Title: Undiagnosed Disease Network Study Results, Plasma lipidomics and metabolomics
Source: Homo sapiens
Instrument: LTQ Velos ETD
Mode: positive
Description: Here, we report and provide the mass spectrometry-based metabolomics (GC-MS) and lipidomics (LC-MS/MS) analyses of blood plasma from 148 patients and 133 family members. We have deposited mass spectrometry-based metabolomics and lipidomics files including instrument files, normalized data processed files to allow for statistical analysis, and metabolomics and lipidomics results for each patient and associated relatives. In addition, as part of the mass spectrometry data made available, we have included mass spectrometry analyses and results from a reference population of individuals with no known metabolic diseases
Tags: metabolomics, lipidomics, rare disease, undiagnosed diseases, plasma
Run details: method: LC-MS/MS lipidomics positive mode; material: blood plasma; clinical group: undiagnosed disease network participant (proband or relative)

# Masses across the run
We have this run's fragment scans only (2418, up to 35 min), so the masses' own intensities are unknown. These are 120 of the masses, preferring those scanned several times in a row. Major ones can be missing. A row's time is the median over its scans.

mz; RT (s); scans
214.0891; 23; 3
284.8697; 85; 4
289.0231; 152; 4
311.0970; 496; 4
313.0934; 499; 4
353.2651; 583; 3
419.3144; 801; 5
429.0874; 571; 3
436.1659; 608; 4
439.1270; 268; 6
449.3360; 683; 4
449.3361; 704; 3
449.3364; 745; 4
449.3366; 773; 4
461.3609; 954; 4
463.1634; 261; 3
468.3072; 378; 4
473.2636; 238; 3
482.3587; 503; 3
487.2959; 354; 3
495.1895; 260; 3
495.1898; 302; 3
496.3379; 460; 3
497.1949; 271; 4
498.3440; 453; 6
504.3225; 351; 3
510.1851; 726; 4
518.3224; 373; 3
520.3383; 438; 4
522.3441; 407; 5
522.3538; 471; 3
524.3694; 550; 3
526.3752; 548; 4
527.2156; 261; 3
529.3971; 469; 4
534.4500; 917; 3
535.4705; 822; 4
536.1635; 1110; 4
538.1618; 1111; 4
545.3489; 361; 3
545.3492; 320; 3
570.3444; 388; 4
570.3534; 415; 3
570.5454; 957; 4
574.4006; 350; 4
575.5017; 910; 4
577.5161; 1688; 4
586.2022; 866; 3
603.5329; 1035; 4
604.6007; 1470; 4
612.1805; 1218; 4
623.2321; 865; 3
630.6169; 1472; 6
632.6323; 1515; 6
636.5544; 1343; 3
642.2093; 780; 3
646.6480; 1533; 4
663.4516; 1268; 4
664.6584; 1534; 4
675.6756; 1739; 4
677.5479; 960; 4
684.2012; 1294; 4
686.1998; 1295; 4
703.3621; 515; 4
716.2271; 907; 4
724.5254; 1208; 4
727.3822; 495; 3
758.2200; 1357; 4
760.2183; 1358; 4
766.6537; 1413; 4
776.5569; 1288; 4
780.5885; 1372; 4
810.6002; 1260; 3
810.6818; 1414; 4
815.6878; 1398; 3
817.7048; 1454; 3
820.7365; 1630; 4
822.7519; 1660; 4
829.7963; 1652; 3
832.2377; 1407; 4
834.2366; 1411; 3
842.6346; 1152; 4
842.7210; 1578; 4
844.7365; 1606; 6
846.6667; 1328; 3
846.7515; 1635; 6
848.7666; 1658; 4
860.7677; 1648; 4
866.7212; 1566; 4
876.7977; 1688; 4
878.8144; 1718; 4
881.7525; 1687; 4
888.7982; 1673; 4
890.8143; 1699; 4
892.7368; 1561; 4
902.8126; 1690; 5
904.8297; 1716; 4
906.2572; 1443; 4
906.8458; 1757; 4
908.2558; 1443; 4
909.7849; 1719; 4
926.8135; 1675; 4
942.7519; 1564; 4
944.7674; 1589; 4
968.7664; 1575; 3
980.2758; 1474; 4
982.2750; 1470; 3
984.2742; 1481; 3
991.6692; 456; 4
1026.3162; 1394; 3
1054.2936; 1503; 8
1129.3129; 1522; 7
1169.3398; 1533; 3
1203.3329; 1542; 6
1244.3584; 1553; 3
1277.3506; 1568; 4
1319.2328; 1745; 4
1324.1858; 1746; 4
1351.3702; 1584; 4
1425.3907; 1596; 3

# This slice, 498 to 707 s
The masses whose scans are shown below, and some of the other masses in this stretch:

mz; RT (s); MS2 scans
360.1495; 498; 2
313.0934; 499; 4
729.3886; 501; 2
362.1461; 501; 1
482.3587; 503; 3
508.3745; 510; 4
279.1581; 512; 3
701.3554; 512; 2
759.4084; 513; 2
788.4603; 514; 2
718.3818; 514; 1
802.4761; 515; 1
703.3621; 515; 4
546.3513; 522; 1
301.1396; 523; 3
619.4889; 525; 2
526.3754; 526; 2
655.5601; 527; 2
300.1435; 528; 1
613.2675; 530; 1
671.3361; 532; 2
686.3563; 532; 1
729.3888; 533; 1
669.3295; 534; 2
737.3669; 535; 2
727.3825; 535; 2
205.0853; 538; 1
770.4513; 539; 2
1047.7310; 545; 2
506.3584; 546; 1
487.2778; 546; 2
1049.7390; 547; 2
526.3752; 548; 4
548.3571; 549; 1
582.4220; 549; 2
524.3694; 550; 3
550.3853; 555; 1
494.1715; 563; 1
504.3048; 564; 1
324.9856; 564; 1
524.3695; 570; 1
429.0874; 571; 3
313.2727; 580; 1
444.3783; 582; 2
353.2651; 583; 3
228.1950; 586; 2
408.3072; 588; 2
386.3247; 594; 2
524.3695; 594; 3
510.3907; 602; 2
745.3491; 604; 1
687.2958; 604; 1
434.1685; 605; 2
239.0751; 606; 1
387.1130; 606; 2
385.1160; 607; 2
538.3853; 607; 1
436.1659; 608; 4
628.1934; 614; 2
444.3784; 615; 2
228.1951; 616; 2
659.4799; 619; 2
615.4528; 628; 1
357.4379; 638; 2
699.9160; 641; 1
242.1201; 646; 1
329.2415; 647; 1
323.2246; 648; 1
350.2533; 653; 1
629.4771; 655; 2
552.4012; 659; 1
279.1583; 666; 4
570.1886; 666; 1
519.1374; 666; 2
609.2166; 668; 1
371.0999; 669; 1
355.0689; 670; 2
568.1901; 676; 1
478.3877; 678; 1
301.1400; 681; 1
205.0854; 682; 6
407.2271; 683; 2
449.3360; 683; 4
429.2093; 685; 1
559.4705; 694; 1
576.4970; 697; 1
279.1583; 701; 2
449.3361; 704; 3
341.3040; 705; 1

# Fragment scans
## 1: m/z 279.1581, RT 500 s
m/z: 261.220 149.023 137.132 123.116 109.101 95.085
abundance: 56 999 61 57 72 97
Tentatively Dibutyl phthalate, CCCCOC(=O)c1ccccc1C(=O)OCCCC or a related isomer (C16H22O4, [M+H]+). Estimated probability 0.50. Likely class: Benzene and substituted derivatives.
Assigned peaks:
- 149.023 = C8H5O3+ loss of C8H18O
- 137.132 = C10H17+ loss of C6H6O4
- 123.116 = C9H15+ loss of C7H8O4
- 109.101 = C8H13+ loss of C8H10O4
- 95.085 = C7H11+ loss of C9H12O4

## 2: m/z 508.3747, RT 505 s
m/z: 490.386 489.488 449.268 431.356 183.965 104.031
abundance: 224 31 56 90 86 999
Tentative composition C26H55NO6P+. Some main peaks are unassigned, so the spectrum may be mixed.

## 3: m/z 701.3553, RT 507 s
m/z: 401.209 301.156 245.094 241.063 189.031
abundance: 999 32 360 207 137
Tentative composition C35H59O10P2+. Estimated probability 0.75.
Assigned peaks:
- 401.209 = C20H34O6P+
- 245.094 = C11H18O4P+
- 241.063 = C11H14O4P+
- 189.031 = C7H10O4P+

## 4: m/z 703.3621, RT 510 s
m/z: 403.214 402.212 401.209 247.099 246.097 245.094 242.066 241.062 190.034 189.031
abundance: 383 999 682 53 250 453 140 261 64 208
Tentative composition C35H59O10P2+. What was isolated is the M+2 isotope of that ion. Estimated probability 0.71.

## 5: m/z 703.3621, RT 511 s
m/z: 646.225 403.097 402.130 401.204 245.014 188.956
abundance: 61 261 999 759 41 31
Tentative composition C35H59O10P2+. What was isolated is the M+2 isotope of that ion.

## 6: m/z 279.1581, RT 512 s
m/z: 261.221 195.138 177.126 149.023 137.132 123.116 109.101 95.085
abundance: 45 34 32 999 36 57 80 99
Tentatively Dibutyl phthalate, CCCCOC(=O)c1ccccc1C(=O)OCCCC or a related isomer (C16H22O4, [M+H]+). Estimated probability 0.50. Likely class: Benzene and substituted derivatives.
Assigned peaks:
- 149.023 = C8H5O3+ loss of C8H18O
- 123.116 = C9H15+ loss of C7H8O4
- 109.101 = C8H13+ loss of C8H10O4
- 95.085 = C7H11+ loss of C9H12O4

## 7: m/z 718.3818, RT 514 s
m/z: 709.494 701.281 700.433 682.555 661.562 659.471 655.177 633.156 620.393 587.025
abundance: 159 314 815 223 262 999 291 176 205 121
Tentative composition C35H62NO10P2+. Another ion of the same compound would help confirm this. Some main peaks are unassigned, so the spectrum may be mixed.

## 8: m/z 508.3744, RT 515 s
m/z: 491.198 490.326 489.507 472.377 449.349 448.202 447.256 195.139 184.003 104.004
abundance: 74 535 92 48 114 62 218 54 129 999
Tentative composition C26H55NO6P+. Some main peaks are unassigned, so the spectrum may be mixed.

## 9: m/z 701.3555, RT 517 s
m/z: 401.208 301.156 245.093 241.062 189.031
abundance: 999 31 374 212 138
Tentative composition C35H59O10P2+. Estimated probability 0.75.
Assigned peaks:
- 401.208 = C20H34O6P+
- 245.093 = C11H18O4P+
- 241.062 = C11H14O4P+
- 189.031 = C7H10O4P+

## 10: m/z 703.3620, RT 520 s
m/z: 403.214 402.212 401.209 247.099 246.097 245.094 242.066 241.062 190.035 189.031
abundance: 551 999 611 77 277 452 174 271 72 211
Tentative composition C35H59O10P2+. What was isolated is the M+2 isotope of that ion. Estimated probability 0.70.

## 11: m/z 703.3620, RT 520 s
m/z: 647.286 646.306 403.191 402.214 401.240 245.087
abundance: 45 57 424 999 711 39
Tentative composition C35H59O10P2+. What was isolated is the M+2 isotope of that ion.

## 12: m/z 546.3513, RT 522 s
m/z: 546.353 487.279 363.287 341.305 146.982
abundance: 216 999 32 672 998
Likely the lipid LPC 18:0 (C26H54NO7P, [M+Na]+). Estimated probability 0.74.
Assigned peaks:
- 546.353 = precursor
- 487.279 = C23H45NaO7P+ loss of C3H9N
- 341.305 = C21H41O3+
- 146.982 = C2H5NaO4P+

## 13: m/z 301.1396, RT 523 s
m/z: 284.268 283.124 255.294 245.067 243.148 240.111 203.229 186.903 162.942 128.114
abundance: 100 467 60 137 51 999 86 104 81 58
Tentative composition C16H22NaO4+. Estimated probability 0.52.
Assigned peaks:
- 240.111 = C14H17NaO2+•

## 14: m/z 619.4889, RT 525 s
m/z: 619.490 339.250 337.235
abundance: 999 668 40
Tentative composition C36H68NaO6+. Estimated probability 0.90.
Assigned peaks:
- 619.490 = precursor
- 339.250 = C18H36NaO4+
- 337.235 = C18H34NaO4+

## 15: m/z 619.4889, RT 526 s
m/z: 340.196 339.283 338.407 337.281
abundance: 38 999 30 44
Tentative composition C36H68NaO6+. A better scan would help confirm this. Some main peaks are unassigned, so the spectrum may be mixed.

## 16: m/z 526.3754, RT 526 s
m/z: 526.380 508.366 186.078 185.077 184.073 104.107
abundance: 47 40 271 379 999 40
Tentative composition C26H55NO7P+. What was isolated is the M+2 isotope of that ion. Estimated probability 0.82.

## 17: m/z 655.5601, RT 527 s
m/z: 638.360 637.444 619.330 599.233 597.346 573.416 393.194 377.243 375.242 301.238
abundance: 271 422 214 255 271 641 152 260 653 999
Tentative composition C38H75N2O6+. A better scan would help confirm this.

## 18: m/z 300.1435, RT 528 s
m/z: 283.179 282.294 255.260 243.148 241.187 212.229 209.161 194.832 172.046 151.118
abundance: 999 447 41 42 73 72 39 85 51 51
Tentative composition C15H18N5O2+. A better scan would help confirm this. Some main peaks are unassigned, so the spectrum may be mixed.

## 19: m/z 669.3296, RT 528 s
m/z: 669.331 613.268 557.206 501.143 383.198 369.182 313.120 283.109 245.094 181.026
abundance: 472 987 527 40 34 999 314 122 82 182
Mass differences fit C4H8 to 613.268. Tentative formulas, best first: C34H55O9P2+, score 0.18. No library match.

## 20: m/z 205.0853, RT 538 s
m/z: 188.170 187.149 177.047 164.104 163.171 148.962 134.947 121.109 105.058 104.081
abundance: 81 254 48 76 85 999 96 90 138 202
Tentative composition C12H13O3+. A better scan would help confirm this. Some main peaks are unassigned, so the spectrum may be mixed.

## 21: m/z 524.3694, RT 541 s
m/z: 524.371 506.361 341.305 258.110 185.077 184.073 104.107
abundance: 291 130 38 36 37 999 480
lysophosphatidylcholine; LPC 18:0; C26H54NO7P; [M+H]+.
Assigned peaks:
- 524.371 = precursor
- 506.361 = C26H53NO6P+ loss of H2O
- 184.073 = C5H15NO4P+
- 104.107 = C5H14NO+

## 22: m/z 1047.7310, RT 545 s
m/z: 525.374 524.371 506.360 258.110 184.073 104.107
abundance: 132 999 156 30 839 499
Elutes with scan 21, and together they fit one molecule, C26H54NO7P, as [M+H]+ there and [2M+H]+ here. So this ion is probably C52H109N2O14P2+.
Assigned peaks:
- 184.073 = C5H15NO4P+
- 104.107 = C5H14NO+

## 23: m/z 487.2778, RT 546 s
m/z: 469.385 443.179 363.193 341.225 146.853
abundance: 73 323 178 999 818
C23H45NaO7P+; most likely C23H45O7P as [M+Na]+. No structure assigned. Estimated probability 0.84. Likely class: Glycerophospholipids. A better scan would help confirm this.
Possible structures for C23H45O7P [M+Na]+ (probability):
- CCCCCCCCCCCCCCCCCC(=O)OCC(O)COP1(=O)OCCO1 (in silico), p=0.15
- not listed, p=0.85
Assigned peaks:
- 363.193 = C17H32O6P+ loss of C6H13NaO
- 341.225 = C19H34O3P+

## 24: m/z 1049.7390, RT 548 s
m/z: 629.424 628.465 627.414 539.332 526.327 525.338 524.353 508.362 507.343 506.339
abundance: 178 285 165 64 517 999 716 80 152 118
The ion is C52H109N2O14P2+. What was isolated is the M+2 isotope of that ion.

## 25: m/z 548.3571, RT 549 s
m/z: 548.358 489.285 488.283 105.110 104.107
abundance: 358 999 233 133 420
Tentative composition C26H54NNaO7P+. What was isolated is the M+2 isotope of that ion.

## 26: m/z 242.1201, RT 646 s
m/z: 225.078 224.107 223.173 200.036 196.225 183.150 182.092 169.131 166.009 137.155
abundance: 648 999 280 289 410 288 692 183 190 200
Tentative composition C12H20NO2S+. A better scan would help confirm this. Some main peaks are unassigned, so the spectrum may be mixed.

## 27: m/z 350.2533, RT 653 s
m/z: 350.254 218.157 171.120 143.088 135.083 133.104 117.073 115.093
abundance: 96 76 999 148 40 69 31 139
Tentative formulas, best first: C18H40NOS2+, score 0.20. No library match.

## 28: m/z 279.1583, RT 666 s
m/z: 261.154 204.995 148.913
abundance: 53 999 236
The ion is C16H23O4+. A better scan would help confirm this. Some main peaks are unassigned, so the spectrum may be mixed.

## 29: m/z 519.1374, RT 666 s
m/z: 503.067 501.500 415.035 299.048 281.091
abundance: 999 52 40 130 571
Likely siloxane background ion. A better scan would help confirm this. Estimated probability 0.93.

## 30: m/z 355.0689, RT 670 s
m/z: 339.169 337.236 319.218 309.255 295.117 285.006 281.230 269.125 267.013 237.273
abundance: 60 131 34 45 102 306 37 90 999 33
Likely siloxane background ion. A better scan would help confirm this. Estimated probability 0.93.

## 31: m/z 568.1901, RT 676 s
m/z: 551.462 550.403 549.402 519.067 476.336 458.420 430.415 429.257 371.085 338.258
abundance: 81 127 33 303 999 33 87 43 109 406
Likely siloxane background ion. A better scan would help confirm this. Estimated probability 0.93.

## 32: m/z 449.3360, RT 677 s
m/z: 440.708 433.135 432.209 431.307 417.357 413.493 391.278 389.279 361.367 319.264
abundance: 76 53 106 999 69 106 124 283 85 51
Tentative composition C26H45N2O4+. A better scan would help confirm this. Some main peaks are unassigned, so the spectrum may be mixed.

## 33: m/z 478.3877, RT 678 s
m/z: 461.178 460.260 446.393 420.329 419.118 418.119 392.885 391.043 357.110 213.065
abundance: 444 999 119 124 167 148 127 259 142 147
Tentative composition C29H52NO4+. A better scan would help confirm this. Some main peaks are unassigned, so the spectrum may be mixed.

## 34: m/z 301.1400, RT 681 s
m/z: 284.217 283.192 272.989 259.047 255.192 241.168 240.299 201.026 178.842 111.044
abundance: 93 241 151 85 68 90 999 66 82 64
The ion is C16H22NaO4+. Another ion of the same compound would help confirm this.

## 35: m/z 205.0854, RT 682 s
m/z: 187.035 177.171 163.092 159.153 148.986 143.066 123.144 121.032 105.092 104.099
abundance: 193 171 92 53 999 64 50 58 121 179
Tentative composition C12H13O3+. A better scan would help confirm this. Some main peaks are unassigned, so the spectrum may be mixed.

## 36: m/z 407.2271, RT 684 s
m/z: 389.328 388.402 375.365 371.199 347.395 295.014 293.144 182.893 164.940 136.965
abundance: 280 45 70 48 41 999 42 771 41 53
Tentative composition C20H39O4S2+. A better scan would help confirm this. Some main peaks are unassigned, so the spectrum may be mixed.

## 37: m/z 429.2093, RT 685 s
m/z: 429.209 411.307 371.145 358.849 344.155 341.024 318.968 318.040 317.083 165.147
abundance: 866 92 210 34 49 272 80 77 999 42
Tentative composition C20H38NaO4S2+. Another ion of the same compound would help confirm this.

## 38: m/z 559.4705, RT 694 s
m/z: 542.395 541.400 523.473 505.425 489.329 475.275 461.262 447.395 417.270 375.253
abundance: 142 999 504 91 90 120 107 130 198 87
Tentative composition C36H63O4+. A better scan would help confirm this. Some main peaks are unassigned, so the spectrum may be mixed.

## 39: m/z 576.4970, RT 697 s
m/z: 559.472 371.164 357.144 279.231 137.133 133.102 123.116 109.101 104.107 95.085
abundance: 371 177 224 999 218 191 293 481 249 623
The ion is C36H66NO4+. Estimated probability 0.96.
Assigned peaks:
- 559.472 = C36H63O4+ loss of NH3
- 279.231 = C18H31O2+
- 137.133 = C10H17+
- 123.116 = C9H15+
- 109.101 = C8H13+
- 104.107 = C5H14NO+
- 95.085 = C7H11+

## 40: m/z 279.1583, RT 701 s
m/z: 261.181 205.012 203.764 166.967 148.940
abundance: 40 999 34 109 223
The ion is C16H23O4+. A better scan would help confirm this. Some main peaks are unassigned, so the spectrum may be mixed.

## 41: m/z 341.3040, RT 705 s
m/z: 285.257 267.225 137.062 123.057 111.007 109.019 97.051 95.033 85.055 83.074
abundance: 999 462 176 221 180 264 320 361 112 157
Tentative composition C21H41O3+. Some main peaks are unassigned, so the spectrum may be mixed.

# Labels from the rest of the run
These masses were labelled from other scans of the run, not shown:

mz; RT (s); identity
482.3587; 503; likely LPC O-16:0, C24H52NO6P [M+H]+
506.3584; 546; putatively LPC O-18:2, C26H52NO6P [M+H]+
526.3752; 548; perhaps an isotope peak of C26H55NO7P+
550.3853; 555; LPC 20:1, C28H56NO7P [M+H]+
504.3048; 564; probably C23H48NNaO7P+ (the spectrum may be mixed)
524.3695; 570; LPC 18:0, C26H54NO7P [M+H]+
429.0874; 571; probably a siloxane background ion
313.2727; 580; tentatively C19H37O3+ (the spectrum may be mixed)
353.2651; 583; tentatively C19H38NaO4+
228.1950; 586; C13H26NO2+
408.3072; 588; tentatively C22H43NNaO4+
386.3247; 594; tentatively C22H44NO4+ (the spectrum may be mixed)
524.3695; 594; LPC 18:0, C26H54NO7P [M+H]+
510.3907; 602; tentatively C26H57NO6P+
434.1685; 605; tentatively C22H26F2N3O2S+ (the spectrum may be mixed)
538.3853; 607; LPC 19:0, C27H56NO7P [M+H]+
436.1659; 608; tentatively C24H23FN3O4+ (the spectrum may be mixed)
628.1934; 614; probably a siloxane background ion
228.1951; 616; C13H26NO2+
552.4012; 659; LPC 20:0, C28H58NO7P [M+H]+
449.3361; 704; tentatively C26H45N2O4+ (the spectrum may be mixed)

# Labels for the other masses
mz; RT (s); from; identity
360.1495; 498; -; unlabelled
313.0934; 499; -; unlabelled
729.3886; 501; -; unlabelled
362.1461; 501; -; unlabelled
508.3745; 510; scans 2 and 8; tentatively C26H55NO6P+ (the spectrum may be mixed)
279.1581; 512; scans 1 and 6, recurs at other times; tentatively Dibutyl phthalate or an isomer, C16H22O4 [M+H]+, usually a lab contaminant (perhaps background, or a peak's tail)
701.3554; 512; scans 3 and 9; tentatively C35H59O10P2+
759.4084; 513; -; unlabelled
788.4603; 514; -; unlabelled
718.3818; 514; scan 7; tentatively C35H62NO10P2+ (the spectrum may be mixed)
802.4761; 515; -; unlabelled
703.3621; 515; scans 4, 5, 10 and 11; perhaps an isotope peak of C35H59O10P2+
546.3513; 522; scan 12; likely LPC 18:0, C26H54NO7P [M+Na]+
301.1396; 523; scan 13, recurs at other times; tentatively C16H22NaO4+ (perhaps background, or a peak's tail)
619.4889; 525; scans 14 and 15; tentatively C36H68NaO6+
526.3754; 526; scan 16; perhaps an isotope peak of C26H55NO7P+
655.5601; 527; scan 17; tentatively C38H75N2O6+
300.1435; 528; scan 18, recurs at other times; tentatively C15H18N5O2+ (the spectrum may be mixed) (perhaps background, or a peak's tail)
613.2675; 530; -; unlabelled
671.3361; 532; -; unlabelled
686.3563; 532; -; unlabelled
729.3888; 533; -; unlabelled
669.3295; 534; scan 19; unlabelled
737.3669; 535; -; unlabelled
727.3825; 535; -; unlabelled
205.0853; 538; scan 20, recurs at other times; tentatively C12H13O3+ (the spectrum may be mixed) (perhaps background, or a peak's tail)
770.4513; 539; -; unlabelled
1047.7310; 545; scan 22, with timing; probably [2M+H]+ of the molecule that gives 524.3694 (LPC 18:0)
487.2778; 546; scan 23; probably C23H45O7P [M+Na]+
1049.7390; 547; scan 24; perhaps an isotope peak of C52H109N2O14P2+
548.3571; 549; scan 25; perhaps an isotope peak of C26H54NNaO7P+
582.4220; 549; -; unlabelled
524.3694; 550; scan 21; LPC 18:0, C26H54NO7P [M+H]+
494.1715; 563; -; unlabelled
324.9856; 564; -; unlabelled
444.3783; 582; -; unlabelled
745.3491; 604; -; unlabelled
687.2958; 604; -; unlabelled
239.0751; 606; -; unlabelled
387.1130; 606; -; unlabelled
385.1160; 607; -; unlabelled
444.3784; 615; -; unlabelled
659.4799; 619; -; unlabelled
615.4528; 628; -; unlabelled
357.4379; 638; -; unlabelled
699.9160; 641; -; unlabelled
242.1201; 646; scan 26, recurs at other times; tentatively C12H20NO2S+ (the spectrum may be mixed) (perhaps background, or a peak's tail)
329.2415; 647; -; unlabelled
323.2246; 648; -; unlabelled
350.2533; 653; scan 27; unlabelled
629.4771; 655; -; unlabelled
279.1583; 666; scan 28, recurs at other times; probably C16H23O4+ (the spectrum may be mixed) (perhaps background, or a peak's tail)
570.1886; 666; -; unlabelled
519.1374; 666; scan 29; probably a siloxane background ion
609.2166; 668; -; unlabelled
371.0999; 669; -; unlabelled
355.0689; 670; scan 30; probably a siloxane background ion
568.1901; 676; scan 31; probably a siloxane background ion
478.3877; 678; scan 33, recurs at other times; tentatively C29H52NO4+ (the spectrum may be mixed) (perhaps background, or a peak's tail)
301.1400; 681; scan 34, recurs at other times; probably C16H22NaO4+ (perhaps background, or a peak's tail)
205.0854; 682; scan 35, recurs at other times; tentatively C12H13O3+ (the spectrum may be mixed) (perhaps background, or a peak's tail)
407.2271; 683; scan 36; tentatively C20H39O4S2+ (the spectrum may be mixed)
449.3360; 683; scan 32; tentatively C26H45N2O4+ (the spectrum may be mixed)
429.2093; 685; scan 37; tentatively C20H38NaO4S2+
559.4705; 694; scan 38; tentatively C36H63O4+ (the spectrum may be mixed)
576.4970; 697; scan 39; C36H66NO4+
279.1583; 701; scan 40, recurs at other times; probably C16H23O4+ (the spectrum may be mixed) (perhaps background, or a peak's tail)
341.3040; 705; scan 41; tentatively C21H41O3+ (the spectrum may be mixed)

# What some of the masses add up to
- At 550 s, 2 masses probably come from one molecule, LPC 18:0 (C26H54NO7P): 524.3694 [M+H]+ and 1047.7310 [2M+H]+.